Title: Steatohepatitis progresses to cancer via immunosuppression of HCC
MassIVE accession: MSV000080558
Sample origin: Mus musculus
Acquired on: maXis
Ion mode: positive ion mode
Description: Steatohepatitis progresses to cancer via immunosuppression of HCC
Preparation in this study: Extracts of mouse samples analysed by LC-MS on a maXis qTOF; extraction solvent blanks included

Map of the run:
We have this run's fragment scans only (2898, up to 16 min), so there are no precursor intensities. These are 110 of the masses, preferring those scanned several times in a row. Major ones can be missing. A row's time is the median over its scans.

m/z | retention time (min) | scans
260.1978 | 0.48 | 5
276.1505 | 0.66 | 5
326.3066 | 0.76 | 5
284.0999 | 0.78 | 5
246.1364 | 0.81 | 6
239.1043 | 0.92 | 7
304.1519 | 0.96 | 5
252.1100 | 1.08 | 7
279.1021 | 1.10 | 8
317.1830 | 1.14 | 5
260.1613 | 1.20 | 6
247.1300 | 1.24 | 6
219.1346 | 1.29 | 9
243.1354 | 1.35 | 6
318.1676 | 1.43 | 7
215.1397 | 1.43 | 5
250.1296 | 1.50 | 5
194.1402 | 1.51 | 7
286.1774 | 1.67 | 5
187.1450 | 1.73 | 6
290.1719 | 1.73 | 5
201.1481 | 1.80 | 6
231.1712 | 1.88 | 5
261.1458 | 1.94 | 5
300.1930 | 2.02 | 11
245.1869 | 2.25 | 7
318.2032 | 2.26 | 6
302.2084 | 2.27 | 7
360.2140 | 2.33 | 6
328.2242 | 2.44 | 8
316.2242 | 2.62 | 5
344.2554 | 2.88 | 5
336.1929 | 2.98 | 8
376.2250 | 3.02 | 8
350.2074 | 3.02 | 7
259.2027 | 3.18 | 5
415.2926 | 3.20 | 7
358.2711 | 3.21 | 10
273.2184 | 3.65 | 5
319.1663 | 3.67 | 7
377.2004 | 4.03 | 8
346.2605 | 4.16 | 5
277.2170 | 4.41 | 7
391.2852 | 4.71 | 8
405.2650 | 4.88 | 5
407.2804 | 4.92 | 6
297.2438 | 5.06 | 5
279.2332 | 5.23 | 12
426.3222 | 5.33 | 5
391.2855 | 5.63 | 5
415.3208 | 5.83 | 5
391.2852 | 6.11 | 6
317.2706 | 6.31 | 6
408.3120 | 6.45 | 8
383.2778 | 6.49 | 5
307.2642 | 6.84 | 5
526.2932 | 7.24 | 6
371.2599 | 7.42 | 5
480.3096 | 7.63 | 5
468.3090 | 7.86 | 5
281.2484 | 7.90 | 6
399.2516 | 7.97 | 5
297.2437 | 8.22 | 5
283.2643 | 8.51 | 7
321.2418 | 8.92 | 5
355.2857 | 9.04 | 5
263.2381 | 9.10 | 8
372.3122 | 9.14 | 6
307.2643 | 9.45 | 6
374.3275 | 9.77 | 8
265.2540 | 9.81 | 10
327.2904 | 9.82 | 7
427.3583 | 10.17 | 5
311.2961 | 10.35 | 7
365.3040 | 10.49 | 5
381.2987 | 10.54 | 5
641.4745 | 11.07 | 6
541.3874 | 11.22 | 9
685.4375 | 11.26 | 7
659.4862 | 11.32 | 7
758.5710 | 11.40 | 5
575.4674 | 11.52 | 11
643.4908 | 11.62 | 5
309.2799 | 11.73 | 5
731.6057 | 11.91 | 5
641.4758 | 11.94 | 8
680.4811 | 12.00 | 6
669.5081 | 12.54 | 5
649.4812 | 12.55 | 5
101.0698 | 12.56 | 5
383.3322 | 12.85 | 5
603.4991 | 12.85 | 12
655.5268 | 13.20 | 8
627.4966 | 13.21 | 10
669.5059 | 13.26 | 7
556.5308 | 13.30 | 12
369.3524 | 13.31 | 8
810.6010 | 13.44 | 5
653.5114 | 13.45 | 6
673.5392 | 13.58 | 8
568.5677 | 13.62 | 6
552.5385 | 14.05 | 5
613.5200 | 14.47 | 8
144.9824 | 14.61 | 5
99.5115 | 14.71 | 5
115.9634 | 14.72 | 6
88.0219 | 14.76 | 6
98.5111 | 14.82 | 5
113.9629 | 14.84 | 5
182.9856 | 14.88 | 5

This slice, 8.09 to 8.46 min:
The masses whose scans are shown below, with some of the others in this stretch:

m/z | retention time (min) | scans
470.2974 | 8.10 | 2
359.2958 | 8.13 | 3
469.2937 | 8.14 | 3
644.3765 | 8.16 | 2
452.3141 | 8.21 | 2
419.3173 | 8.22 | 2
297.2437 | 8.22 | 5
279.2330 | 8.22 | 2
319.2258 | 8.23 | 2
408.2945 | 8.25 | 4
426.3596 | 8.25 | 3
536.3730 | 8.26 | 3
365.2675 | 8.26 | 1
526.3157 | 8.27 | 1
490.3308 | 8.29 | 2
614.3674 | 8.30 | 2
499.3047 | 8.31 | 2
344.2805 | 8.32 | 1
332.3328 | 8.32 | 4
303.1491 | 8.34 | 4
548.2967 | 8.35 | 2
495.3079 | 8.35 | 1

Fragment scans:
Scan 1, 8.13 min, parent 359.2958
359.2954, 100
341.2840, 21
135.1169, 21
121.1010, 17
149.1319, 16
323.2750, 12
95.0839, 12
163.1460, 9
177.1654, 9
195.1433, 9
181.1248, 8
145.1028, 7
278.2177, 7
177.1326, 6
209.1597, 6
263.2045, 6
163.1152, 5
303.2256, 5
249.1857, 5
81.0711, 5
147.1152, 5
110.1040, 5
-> Ion formula C24H39O2+; adduct and structure open. This scan alone may not settle the call.

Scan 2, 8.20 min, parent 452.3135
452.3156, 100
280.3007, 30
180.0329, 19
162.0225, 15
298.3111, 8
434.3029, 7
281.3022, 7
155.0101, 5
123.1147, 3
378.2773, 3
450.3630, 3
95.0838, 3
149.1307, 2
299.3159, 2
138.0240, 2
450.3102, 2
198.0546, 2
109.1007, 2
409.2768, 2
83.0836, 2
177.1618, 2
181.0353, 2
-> By mass alone: 109.1007 C8H13+. No confident formula. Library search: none.

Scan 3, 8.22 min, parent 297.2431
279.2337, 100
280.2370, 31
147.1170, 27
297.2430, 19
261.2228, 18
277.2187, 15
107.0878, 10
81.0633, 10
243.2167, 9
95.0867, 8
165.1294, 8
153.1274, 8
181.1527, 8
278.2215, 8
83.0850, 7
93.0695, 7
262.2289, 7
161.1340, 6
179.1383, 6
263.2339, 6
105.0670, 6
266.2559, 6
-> Ion formula C18H33O3+; adduct and structure open.

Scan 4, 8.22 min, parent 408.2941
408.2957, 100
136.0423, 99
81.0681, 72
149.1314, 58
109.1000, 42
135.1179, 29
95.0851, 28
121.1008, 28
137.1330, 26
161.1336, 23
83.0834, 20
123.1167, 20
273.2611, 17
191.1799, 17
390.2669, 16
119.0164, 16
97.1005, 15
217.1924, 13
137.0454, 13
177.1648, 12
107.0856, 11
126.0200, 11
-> By mass alone: 149.1314 C11H17+, 123.1167 C9H15+, 121.1008 C9H13+, 107.0856 C8H11+, 97.1005 C7H13+, 95.0851 C7H11+. No confident formula. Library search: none.

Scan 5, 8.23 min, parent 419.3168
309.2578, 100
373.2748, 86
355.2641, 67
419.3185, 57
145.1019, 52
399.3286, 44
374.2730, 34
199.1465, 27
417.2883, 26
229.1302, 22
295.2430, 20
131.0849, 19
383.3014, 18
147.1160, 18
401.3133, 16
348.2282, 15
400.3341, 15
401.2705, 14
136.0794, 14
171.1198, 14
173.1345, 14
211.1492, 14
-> By mass alone: 147.1160 C11H15+, 131.0849 C10H11+. No confident formula. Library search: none.

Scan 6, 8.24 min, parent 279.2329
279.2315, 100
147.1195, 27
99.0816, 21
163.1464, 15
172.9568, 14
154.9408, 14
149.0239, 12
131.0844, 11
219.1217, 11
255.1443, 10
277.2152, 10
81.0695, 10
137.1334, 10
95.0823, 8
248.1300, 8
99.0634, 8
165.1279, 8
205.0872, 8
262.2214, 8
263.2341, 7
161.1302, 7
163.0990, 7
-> Tentative composition C18H31O2+.

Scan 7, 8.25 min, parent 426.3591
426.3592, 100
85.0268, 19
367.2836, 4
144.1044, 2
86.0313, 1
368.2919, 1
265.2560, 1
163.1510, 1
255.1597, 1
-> Ion formula C25H48NO4+; adduct and structure open. This scan alone may not settle the call.

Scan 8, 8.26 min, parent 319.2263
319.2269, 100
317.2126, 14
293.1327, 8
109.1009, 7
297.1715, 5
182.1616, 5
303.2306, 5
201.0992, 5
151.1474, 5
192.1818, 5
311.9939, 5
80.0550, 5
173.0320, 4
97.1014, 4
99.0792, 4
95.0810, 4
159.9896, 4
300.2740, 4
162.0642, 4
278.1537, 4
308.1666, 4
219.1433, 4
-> Tentative composition C20H31O3+. This scan alone may not settle the call.

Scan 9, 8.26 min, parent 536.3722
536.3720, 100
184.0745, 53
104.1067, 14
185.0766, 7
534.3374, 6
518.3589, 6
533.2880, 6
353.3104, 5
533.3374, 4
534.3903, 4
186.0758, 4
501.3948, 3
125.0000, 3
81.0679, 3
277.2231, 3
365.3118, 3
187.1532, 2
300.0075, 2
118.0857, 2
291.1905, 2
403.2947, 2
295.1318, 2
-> Likely the lipid LPC 19:1 (C27H54NO7P, [M+H]+). Confidence 0.74.
Peak assignments:
536.3720 C27H55NO7P+ (precursor)
518.3589 C27H53NO6P+ loss of H2O
186.0758 C8H12NO4+
125.0000 C2H6O4P+
118.0857 C5H12NO2+
104.1067 C5H14NO+

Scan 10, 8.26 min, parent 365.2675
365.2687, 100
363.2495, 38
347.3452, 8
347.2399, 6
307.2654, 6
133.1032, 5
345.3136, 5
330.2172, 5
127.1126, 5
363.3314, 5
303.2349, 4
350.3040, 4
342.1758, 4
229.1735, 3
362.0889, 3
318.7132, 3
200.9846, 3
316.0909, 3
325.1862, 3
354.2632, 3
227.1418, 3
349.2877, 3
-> No confident formula. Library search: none.

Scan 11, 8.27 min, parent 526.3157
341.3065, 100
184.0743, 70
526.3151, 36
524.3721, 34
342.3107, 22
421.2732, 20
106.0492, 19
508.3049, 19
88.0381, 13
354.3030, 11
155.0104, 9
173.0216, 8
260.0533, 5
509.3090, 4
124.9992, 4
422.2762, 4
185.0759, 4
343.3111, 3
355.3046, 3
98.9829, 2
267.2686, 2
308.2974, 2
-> Ion formula C24H49NO9P+; adduct and structure open. This scan alone may not settle the call.

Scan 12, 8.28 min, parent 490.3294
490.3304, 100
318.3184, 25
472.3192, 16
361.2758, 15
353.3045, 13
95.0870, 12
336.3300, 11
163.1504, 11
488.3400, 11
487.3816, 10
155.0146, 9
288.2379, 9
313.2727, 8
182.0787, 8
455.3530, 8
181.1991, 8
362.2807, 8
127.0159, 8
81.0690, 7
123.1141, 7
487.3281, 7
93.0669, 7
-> Tentative composition C25H49NO6P+. This scan alone may not settle the call.

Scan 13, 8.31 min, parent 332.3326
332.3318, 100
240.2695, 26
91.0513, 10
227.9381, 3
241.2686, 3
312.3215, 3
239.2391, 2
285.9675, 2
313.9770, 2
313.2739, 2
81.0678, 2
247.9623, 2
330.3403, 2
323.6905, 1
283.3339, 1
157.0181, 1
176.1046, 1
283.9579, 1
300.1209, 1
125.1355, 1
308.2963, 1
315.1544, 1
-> Tentative composition C23H42N+.

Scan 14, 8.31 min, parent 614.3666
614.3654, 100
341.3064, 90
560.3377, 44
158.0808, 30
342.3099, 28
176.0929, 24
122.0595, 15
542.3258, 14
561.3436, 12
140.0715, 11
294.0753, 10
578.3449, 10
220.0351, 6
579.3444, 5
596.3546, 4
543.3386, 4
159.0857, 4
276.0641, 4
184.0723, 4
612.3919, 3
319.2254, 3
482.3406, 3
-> Precursor loses 2 H2O to 578.3449. By mass alone: 158.0808 C7H12NO3+. No confident formula. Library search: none.

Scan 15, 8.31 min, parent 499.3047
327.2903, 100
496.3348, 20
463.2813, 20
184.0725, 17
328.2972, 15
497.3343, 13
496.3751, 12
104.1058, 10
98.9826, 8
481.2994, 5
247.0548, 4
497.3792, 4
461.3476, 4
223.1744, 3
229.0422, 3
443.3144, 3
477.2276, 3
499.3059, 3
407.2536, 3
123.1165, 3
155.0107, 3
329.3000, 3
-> Ion formula C23H48O9P+; adduct and structure open. This scan alone may not settle the call.

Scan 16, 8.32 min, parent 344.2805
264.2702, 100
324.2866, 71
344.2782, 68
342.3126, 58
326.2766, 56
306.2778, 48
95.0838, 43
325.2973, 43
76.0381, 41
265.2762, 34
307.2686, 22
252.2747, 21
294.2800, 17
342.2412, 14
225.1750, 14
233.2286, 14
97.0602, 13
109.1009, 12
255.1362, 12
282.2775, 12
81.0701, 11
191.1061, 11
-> Ion formula C19H38NO4+; adduct and structure open.

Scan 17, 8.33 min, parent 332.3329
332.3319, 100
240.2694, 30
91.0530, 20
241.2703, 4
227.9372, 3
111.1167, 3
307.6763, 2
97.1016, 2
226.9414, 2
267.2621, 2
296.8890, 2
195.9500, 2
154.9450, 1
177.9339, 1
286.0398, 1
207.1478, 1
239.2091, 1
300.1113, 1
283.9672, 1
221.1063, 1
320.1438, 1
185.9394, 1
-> Tentative composition C23H42N+.

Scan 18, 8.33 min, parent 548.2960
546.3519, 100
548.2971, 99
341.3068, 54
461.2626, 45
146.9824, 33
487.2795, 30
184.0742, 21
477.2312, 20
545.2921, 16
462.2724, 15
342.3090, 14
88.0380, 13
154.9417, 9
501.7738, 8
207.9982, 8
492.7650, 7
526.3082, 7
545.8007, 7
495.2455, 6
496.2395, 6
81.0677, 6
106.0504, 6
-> Ion formula C24H48NNaO9P+; adduct and structure open. This scan alone may not settle the call.

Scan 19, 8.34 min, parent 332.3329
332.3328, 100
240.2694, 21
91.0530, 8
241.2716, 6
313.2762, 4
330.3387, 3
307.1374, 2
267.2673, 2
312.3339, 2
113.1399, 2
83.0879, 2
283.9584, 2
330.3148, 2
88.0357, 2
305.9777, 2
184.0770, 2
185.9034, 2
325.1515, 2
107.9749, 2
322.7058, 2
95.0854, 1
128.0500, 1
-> By mass alone: 128.0500 C9H6N+, 95.0854 C7H11+. No confident formula. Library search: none.

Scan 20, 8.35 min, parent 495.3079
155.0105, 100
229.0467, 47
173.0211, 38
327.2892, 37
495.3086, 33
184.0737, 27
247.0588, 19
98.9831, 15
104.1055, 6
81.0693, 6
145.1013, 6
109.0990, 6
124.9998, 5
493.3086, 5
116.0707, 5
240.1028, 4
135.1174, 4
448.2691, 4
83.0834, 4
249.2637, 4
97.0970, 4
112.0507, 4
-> Likely the lipid LPG O-18:2 (C24H47O8P, [M+H]+). Confidence 0.71.
Peak assignments:
495.3086 C24H48O8P+ (precursor)
327.2892 C20H39O3+
229.0467 C6H14O7P+
173.0211 C3H10O6P+
155.0105 C3H8O5P+
145.1013 C11H13+
135.1174 C10H15+
124.9998 C2H6O4P+
98.9831 H4O4P+
81.0693 C6H9+

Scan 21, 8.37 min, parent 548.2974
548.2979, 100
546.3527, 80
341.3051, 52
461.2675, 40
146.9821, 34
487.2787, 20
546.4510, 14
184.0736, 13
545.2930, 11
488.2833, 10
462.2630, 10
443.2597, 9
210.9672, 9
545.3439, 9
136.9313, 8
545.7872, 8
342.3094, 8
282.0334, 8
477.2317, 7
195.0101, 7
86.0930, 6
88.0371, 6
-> Ion formula C24H48NNaO9P+; adduct and structure open.

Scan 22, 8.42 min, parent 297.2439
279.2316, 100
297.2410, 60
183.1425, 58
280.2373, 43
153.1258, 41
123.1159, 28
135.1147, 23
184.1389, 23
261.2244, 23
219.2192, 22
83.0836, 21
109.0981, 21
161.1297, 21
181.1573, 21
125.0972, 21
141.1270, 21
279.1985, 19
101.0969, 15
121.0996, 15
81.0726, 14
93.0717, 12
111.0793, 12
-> Ion formula C18H33O3+; adduct and structure open.

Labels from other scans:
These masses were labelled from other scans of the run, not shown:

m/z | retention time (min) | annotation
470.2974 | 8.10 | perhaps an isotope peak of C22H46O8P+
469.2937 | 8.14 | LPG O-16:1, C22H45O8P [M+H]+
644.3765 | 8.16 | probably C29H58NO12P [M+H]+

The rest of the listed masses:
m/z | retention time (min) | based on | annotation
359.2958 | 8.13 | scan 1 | probably C24H39O2+
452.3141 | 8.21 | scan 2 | unknown
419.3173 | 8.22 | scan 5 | unknown
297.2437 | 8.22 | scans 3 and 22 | probably C18H33O3+
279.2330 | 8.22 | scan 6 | tentatively C18H31O2+
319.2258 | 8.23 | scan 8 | tentatively C20H31O3+
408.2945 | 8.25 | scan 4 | unknown
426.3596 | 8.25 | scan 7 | probably C25H48NO4+
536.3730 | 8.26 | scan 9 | likely LPC 19:1, C27H54NO7P [M+H]+
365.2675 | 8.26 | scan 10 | unknown
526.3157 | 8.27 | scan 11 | probably C24H49NO9P+
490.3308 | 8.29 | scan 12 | tentatively C25H49NO6P+
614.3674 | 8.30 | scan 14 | unknown
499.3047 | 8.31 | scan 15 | probably C23H48O9P+
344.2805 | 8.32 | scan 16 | probably C19H38NO4+
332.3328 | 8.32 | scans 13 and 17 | tentatively C23H42N+
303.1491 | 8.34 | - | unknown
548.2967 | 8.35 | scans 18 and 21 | probably C24H48NNaO9P+
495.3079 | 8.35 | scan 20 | likely LPG O-18:2, C24H47O8P [M+H]+